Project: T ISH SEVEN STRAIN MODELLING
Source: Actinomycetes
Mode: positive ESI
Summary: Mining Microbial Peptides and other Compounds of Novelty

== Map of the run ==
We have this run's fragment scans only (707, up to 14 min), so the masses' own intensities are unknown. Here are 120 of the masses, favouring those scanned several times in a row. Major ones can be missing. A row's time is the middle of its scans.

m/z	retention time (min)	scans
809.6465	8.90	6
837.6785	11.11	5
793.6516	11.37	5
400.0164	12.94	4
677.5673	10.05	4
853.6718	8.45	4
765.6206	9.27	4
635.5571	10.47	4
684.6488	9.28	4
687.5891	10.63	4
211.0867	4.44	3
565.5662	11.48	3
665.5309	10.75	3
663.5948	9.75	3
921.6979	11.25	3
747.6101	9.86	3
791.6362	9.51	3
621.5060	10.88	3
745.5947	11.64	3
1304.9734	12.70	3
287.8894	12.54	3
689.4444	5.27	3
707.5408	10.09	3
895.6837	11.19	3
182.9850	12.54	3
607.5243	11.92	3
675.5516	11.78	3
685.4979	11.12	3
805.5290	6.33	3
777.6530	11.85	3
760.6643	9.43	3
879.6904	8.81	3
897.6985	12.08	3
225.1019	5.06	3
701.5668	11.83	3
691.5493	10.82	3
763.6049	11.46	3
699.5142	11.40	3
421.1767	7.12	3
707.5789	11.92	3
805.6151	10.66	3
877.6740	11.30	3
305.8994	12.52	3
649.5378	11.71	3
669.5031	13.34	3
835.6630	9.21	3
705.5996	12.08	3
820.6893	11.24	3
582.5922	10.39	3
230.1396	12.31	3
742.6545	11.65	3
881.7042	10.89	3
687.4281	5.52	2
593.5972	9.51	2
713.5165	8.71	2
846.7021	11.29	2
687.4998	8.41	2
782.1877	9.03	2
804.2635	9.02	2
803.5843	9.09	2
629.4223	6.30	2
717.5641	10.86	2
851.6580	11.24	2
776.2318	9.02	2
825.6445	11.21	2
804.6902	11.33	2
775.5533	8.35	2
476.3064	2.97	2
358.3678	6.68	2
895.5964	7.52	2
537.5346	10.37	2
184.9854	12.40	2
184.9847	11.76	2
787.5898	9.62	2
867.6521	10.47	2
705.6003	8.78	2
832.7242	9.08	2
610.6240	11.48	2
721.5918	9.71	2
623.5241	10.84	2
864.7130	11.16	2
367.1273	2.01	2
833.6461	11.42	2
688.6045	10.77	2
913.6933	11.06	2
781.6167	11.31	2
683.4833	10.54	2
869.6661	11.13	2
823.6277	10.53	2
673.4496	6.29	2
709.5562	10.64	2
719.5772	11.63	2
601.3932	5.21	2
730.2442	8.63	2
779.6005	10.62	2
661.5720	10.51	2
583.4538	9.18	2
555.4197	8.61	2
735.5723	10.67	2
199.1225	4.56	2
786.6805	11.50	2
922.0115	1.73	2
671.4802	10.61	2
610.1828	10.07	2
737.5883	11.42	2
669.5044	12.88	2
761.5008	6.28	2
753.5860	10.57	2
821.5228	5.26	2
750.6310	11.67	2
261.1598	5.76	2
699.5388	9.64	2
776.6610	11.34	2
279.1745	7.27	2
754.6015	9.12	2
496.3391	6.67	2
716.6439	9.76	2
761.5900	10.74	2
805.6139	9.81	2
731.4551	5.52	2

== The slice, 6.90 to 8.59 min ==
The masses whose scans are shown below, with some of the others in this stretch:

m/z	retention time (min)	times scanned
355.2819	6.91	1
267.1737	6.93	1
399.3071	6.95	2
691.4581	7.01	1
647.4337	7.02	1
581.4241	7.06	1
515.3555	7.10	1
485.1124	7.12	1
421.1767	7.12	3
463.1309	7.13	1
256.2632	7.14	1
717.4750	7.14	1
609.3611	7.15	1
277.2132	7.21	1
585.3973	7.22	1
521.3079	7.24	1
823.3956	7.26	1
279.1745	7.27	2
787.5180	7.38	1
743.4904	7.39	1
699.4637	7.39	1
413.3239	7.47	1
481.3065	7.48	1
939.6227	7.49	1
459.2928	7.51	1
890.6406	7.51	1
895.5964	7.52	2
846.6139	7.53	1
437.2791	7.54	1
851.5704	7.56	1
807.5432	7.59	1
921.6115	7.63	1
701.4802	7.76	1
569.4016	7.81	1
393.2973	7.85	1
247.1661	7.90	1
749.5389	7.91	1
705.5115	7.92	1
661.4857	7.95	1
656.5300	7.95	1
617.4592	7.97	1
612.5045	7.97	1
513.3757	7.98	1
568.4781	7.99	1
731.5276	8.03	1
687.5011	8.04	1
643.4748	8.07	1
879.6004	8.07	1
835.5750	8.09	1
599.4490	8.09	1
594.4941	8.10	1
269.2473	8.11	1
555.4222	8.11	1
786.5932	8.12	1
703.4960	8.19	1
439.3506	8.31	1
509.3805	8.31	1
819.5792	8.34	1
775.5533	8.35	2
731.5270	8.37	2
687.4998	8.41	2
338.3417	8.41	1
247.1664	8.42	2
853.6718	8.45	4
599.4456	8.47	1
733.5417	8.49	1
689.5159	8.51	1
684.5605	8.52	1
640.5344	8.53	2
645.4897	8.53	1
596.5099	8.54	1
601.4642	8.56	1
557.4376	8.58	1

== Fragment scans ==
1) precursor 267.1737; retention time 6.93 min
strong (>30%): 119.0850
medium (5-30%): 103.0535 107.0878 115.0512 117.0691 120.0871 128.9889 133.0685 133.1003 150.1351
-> Likely formula C19H22O ([M+H]+, ion C19H23O+). Estimated probability 0.71.
Ranked candidates for C19H22O [M+H]+: 1,3-bis(3,5-dimethylphenyl)propan-1-one, Cc1cc(C)cc(CCC(=O)c2cc(C)cc(C)c2)c1: 10% | not listed: 90%
Fragment ions: 103.0535 C8H7+ | 117.0691 C9H9+ | 119.0850 C9H11+ | 133.1003 C10H13+

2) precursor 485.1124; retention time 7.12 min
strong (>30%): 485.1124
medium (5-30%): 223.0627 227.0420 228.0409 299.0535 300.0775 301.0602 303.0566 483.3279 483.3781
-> Ion formula C23H21F3N2NaO3S+; adduct and structure open. This ion alone may not settle the call. Estimated probability 0.90.
Fragment ions: 223.0627 C12H9FN2Na+ | 485.1124 C23H21F3N2NaO3S+ (precursor)

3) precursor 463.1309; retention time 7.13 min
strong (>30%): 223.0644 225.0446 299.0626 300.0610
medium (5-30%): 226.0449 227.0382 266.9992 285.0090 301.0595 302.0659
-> Reads as siloxane background ion. Estimated probability 0.92.

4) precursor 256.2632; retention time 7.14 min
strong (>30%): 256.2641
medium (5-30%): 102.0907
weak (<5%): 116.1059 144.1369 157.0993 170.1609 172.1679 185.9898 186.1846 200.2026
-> Likely formula C16H33NO ([M+H]+, ion C16H34NO+). Estimated probability 0.82.
Fragment ions: 102.0907 C5H12NO+ | 116.1059 C6H14NO+ | 144.1369 C8H18NO+ | 172.1679 C10H22NO+ loss of C6H12 | 186.1846 C11H24NO+ loss of C5H10 | 256.2641 C16H34NO+ (precursor)

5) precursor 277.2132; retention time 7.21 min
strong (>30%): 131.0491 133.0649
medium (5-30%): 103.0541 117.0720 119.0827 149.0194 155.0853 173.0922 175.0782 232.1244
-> No confident formula. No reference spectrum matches.

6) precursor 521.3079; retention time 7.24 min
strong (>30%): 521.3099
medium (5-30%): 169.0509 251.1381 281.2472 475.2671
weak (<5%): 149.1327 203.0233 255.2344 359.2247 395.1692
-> Precursor loses C2H6O to 475.2671. Small ions: 149.1327 C11H17+. No confident formula. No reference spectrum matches.

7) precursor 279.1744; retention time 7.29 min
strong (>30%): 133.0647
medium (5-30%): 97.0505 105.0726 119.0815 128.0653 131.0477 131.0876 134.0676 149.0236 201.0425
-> Candidate ion formulas, none certain: C20H23O+, score 0.74. Assuming C20H23O+: fragment formulas: 133.0647 C9H9O+, 131.0477 C9H7O+. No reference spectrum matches.

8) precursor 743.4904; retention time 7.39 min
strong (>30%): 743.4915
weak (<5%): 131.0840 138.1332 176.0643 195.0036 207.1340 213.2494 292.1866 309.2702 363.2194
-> Ion formula probably C38H72NaO12+. This ion alone may not settle the call.

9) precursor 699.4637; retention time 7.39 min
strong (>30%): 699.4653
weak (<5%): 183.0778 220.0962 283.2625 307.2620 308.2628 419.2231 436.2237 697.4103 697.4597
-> No confident formula. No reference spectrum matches.

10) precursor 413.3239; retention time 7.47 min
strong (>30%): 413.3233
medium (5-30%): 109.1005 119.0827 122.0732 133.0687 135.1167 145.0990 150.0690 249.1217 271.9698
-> Small ions: 135.1167 C10H15+. No confident formula. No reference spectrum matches.

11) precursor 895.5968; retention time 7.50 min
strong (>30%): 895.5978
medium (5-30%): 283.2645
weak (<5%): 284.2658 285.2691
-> [M+Na]+ of C44H88O16; a weak lead is CCCCCCCCCCCCCCCC(=O)OCCOCCOCCOCCOCCOCCOCCOCCOCCOCCOCCOCCOCCOCCO or something close to it. This scan alone may not settle the call. Estimated probability 0.62.
Fragment ions: 283.2645 C18H35O2+ | 895.5978 C44H88NaO16+ (precursor)

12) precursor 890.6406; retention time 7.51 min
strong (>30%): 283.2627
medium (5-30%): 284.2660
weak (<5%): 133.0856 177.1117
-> Elutes with scan 11, and together they fit one molecule, C44H88O16, as [M+Na]+ there and [M+NH4]+ here. [M+NH4]+ of C44H88O16; probably CCCCCCCCCCCCCCCC(=O)OCCOCCOCCOCCOCCOCCOCCOCCOCCOCCOCCOCCOCCOCCO or a near isomer. Estimated probability 0.72.
Fragment ions: 133.0856 C6H13O3+ | 177.1117 C8H17O4+ | 283.2627 C18H35O2+

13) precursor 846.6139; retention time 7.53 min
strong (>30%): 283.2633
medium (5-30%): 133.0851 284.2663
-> [M+NH4]+ of C42H84O15; probably CCCCCCCCCCCCCCCC(=O)OCCOCCOCCOCCOCCOCCOCCOCCOCCOCCOCCOCCOCCO or a near isomer. Estimated probability 0.72. Likely class: Fatty Acyls.
Fragment ions: 133.0851 C6H13O3+ | 283.2633 C18H35O2+

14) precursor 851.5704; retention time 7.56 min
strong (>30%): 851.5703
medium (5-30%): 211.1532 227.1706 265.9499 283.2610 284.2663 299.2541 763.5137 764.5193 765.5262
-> Comes out with scan 13, and the two masses fit one molecule, C42H84O15, as [M+NH4]+ there and [M+Na]+ here. [M+Na]+ of C42H84O15; a weak lead is CCCCCCCCCCCCCCCC(=O)OCCOCCOCCOCCOCCOCCOCCOCCOCCOCCOCCOCCOCCO or something close to it. This ion alone may not settle the call. Estimated probability 0.69.
Fragment ions: 283.2610 C18H35O2+ | 765.5262 C38H78NaO13+ loss of C4H6O2 | 851.5703 C42H84NaO15+ (precursor)

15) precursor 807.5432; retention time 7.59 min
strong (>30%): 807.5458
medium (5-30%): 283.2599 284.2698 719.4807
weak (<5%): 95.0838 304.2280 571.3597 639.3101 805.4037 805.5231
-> Ion formula probably C40H80NaO14+. This scan alone may not settle the call.

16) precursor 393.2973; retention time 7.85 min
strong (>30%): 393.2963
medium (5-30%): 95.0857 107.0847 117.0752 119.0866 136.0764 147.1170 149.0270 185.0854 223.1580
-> Small ions: 147.1170 C11H15+, 136.0764 C8H10NO+, 95.0857 C7H11+. No confident formula. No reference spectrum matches.

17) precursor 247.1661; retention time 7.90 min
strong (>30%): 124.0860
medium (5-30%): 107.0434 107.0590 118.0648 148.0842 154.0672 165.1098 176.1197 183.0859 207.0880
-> Ion formula C12H19N6+; adduct and structure open. Estimated probability 0.92.
Fragment ions: 107.0590 C6H7N2+ | 118.0648 C8H8N+ | 124.0860 C6H10N3+

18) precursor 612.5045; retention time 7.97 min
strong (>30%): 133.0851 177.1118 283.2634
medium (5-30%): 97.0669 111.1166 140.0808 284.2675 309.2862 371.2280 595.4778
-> [M+NH4]+ of C32H66O9; a weak lead is CCCCCCCCCCCCCCCCOCCOCCOCCOCCOCCOCCOCCOCCO or something close to it. Estimated probability 0.50.
Fragment ions: 111.1166 C8H15+ | 283.2634 C18H35O2+ | 371.2280 C16H35O9+ | 595.4778 C32H67O9+ loss of NH3

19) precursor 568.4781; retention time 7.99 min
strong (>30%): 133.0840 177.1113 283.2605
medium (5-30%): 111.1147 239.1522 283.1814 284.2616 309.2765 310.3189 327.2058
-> Ion formula probably C30H66NO8+. Estimated probability 0.64.
Ranked candidates for C30H62O8 [M+NH4]+: CCCCCCCCCCCCCCCCOCCOCCOCCOCCOCCOCCOCCO: 39% | CCCCCCCCOCCOCCOCCOCCOCCOCCOCCOCCCCCCCC: 7% | not listed: 54%
Fragment ions: 283.2605 C18H35O2+ | 309.2765 C20H37O2+

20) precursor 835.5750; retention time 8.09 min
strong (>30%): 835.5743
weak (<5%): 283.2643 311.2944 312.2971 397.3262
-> Likely formula C42H84O14 ([M+Na]+, ion C42H84NaO14+). This ion alone may not settle the call. Estimated probability 0.72.
Fragment ions: 283.2643 C18H35O2+ | 311.2944 C20H39O2+ | 397.3262 C22H46NaO4+ | 835.5743 C42H84NaO14+ (precursor)

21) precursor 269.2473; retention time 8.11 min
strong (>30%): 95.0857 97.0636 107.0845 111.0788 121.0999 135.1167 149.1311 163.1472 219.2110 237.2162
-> Likely the lipid FA 16:1 methyl ester (C17H32O2, [M+H]+). Estimated probability 0.71.
Fragment ions: 95.0857 C7H11+ | 97.0636 C6H9O+ | 107.0845 C8H11+ | 121.0999 C9H13+ | 135.1167 C10H15+ | 219.2110 C16H27+

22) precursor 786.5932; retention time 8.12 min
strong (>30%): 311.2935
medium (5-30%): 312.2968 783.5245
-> [M+NH4]+ of C40H80O13; a weak lead is CCCCCCCCCCCCCCCCCC(=O)OCCOCCOCCOCCOCCOCCOCCOCCOCCOCCOCCO or something close to it. Estimated probability 0.66.
Fragment ions: 311.2935 C20H39O2+

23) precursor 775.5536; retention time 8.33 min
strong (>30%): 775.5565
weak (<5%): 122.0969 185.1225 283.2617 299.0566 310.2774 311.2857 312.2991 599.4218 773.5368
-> Small ions: 122.0969 C8H12N+. No confident formula. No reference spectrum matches.

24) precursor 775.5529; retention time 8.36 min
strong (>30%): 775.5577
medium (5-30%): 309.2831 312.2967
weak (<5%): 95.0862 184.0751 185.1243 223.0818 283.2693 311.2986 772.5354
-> Small ions: 95.0862 C7H11+. No confident formula. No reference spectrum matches.

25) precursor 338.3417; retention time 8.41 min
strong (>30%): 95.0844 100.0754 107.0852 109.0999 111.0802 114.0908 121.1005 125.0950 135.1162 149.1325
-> Level 3: C22H43NO | [M+H]+ | FA 22:1 amide or isomer. The chain is known only by its carbons and double bonds. (fatty acid amide).
Fragment ions: 95.0844 C7H11+ | 100.0754 C5H10NO+ | 107.0852 C8H11+ | 109.0999 C8H13+ | 114.0908 C6H12NO+ | 121.1005 C9H13+ | 125.0950 C8H13O+ | 135.1162 C10H15+ | 149.1325 C11H17+

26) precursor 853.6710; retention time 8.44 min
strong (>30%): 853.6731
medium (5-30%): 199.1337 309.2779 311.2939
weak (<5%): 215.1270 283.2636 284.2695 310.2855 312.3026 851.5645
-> [M+Na]+ of C48H94O10; a weak lead is CCCCCCCCCCCCCCCCCC(=O)OCCOCCOCCOCCOCCOCCOCCOC(=O)CCCCCCCCCCCCCCC or something close to it. This ion alone may not settle the call. Estimated probability 0.65.
Fragment ions: 199.1337 C11H19O3+ | 215.1270 C11H19O4+ | 283.2636 C18H35O2+ | 311.2939 C20H39O2+ | 853.6731 C48H94NaO10+ (precursor)

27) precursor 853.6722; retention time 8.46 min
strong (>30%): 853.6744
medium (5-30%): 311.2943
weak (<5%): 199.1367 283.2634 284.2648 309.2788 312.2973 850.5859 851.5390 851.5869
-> Ion formula probably C50H93O10+.

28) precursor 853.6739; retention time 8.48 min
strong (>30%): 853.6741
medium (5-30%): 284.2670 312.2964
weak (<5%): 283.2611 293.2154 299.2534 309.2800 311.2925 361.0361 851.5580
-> Ion formula C48H94NaO10+; adduct and structure open. This ion alone may not settle the call.

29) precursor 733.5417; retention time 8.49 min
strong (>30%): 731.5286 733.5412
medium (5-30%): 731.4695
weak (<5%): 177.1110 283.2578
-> Ion formula probably C38H78NaO11+. This ion alone may not settle the call.

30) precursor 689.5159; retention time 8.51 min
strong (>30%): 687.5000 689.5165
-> Ion formula probably C36H74NaO10+. This ion alone may not settle the call.

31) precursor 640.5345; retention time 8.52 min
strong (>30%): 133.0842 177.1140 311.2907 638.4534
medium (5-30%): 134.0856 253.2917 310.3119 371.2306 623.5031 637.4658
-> Ion formula probably C34H74NO9+. This scan alone may not settle the call. Much of the strong signal is not assigned to this ion.

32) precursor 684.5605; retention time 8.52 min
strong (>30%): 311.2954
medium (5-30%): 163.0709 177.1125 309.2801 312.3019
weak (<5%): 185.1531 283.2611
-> Ion formula probably C36H78NO10+. This scan alone may not settle the call. Estimated probability 0.72.
Fragment ions: 185.1531 C11H21O2+ | 283.2611 C18H35O2+ | 309.2801 C20H37O2+ | 311.2954 C20H39O2+

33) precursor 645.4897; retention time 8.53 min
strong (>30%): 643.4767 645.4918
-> Ion formula probably C34H70NaO9+. This ion alone may not settle the call.

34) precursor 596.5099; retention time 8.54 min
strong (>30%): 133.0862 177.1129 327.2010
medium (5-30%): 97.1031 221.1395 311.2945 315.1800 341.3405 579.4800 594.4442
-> Ion formula probably C32H70NO8+. Estimated probability 0.58.
Ranked candidates for C32H66O8 [M+NH4]+: CCCCCCCCCCCCCCCCCCOCCOCCOCCOCCOCCOCCOCCO: 32% | not listed: 68%
Fragment ions: 311.2945 C20H39O2+ | 327.2010 C14H31O8+ | 579.4800 C32H67O8+ loss of NH3

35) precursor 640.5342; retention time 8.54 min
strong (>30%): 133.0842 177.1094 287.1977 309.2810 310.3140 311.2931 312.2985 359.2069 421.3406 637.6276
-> Ion formula probably C34H74NO9+.

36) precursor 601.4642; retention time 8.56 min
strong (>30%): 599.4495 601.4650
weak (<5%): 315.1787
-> Ion formula probably C32H66NaO8+. This ion alone may not settle the call.

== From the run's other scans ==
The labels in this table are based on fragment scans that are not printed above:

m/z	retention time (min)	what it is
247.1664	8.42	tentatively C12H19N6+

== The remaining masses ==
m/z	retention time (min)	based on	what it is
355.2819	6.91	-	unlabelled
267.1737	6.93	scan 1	probably C19H22O [M+H]+
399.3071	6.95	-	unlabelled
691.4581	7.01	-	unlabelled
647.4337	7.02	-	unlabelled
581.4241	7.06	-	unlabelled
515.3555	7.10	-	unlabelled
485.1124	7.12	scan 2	probably C23H21F3N2NaO3S+
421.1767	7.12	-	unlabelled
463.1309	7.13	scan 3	probably a siloxane background ion
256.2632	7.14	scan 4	probably C16H33NO [M+H]+
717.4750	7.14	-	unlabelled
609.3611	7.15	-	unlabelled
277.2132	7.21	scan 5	unlabelled
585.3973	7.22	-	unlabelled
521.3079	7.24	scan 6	unlabelled
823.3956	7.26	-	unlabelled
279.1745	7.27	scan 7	unlabelled
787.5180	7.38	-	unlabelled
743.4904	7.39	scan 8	tentatively C38H72NaO12+
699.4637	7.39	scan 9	unlabelled
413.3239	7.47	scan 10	unlabelled
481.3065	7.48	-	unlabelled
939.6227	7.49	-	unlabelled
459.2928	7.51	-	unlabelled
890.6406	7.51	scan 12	likely CCCCCCCCCCCCCCCC(=O)OCCOCCOCCOCCOCCOCCOCCOCCOCCOCCOCCOCCOCCOCCO or an isomer, C44H88O16 [M+NH4]+, usually a lab contaminant
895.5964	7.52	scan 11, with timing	probably [M+Na]+ of the molecule that gives 890.6406 (C44H88O16), usually a lab contaminant
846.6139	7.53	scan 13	likely CCCCCCCCCCCCCCCC(=O)OCCOCCOCCOCCOCCOCCOCCOCCOCCOCCOCCOCCOCCO or an isomer, C42H84O15 [M+NH4]+, usually a lab contaminant
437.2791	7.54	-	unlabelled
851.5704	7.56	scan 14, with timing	probably [M+Na]+ of the molecule that gives 846.6139 (C42H84O15), usually a lab contaminant
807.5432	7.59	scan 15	tentatively C40H80NaO14+
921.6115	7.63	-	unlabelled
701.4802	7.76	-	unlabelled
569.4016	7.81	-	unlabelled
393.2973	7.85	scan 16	unlabelled
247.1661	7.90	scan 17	C12H19N6+
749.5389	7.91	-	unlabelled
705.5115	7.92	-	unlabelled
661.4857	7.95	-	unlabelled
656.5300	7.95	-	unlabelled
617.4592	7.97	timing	probably [M+Na]+ of the molecule that gives 612.5045 (tentatively CCCCCCCCCCCCCCCCOCCOCCOCCOCCOCCOCCOCCOCCO or an isomer), usually a lab contaminant
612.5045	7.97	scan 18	tentatively CCCCCCCCCCCCCCCCOCCOCCOCCOCCOCCOCCOCCOCCO or an isomer, C32H66O9 [M+NH4]+, usually a lab contaminant
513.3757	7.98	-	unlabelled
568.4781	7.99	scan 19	tentatively C30H66NO8+
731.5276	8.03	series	likely a PEG-type polymer or detergent, one of a series 44.026 Da apart in neutral mass
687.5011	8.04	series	likely a PEG-type polymer or detergent, one of a series 44.026 Da apart in neutral mass
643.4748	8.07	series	likely a PEG-type polymer or detergent, one of a series 44.026 Da apart in neutral mass
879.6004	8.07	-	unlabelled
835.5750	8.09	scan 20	probably C42H84O14 [M+Na]+
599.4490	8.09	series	likely a PEG-type polymer or detergent, one of a series 44.026 Da apart in neutral mass
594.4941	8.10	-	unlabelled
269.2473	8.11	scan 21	likely FA 16:1 methyl ester, C17H32O2 [M+H]+
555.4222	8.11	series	likely a PEG-type polymer or detergent, one of a series 44.026 Da apart in neutral mass
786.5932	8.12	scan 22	tentatively CCCCCCCCCCCCCCCCCC(=O)OCCOCCOCCOCCOCCOCCOCCOCCOCCOCCOCCO or an isomer, C40H80O13 [M+NH4]+, usually a lab contaminant
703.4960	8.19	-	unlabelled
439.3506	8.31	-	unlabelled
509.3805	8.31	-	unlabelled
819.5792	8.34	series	likely a PEG-type polymer or detergent, one of a series 44.026 Da apart in neutral mass
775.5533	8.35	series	likely a PEG-type polymer or detergent, one of a series 44.026 Da apart in neutral mass
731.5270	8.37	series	likely a PEG-type polymer or detergent, one of a series 44.026 Da apart in neutral mass
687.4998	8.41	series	likely a PEG-type polymer or detergent, one of a series 44.026 Da apart in neutral mass
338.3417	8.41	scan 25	tentatively FA 22:1 amide or an isomer, C22H43NO [M+H]+, usually a lab contaminant
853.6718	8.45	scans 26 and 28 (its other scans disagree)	tentatively CCCCCCCCCCCCCCCCCC(=O)OCCOCCOCCOCCOCCOCCOCCOC(=O)CCCCCCCCCCCCCCC or an isomer, C48H94O10 [M+Na]+, usually a lab contaminant
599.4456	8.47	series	likely a PEG-type polymer or detergent, one of a series 44.026 Da apart in neutral mass
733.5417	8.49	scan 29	tentatively C38H78NaO11+
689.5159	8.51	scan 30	tentatively C36H74NaO10+
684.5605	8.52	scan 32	tentatively C36H78NO10+
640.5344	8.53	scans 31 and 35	tentatively C34H74NO9+ (the spectrum may be mixed)
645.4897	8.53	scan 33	tentatively C34H70NaO9+
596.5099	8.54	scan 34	tentatively C32H70NO8+
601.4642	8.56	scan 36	tentatively C32H66NaO8+
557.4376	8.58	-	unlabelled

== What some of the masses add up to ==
- At 7.51 min, 2 masses probably come from one molecule, likely CCCCCCCCCCCCCCCC(=O)OCCOCCOCCOCCOCCOCCOCCOCCOCCOCCOCCOCCOCCOCCO or an isomer (C44H88O16), usually a lab contaminant: 890.6406 [M+NH4]+ and 895.5964 [M+Na]+.
- At 7.53 min, 2 masses probably come from one molecule, likely CCCCCCCCCCCCCCCC(=O)OCCOCCOCCOCCOCCOCCOCCOCCOCCOCCOCCOCCOCCO or an isomer (C42H84O15), usually a lab contaminant: 846.6139 [M+NH4]+ and 851.5704 [M+Na]+.
- At 7.97 min, 2 masses probably come from one molecule, tentatively CCCCCCCCCCCCCCCCOCCOCCOCCOCCOCCOCCOCCOCCO or an isomer (C32H66O9), usually a lab contaminant: 612.5045 [M+NH4]+ and 617.4592 [M+Na]+.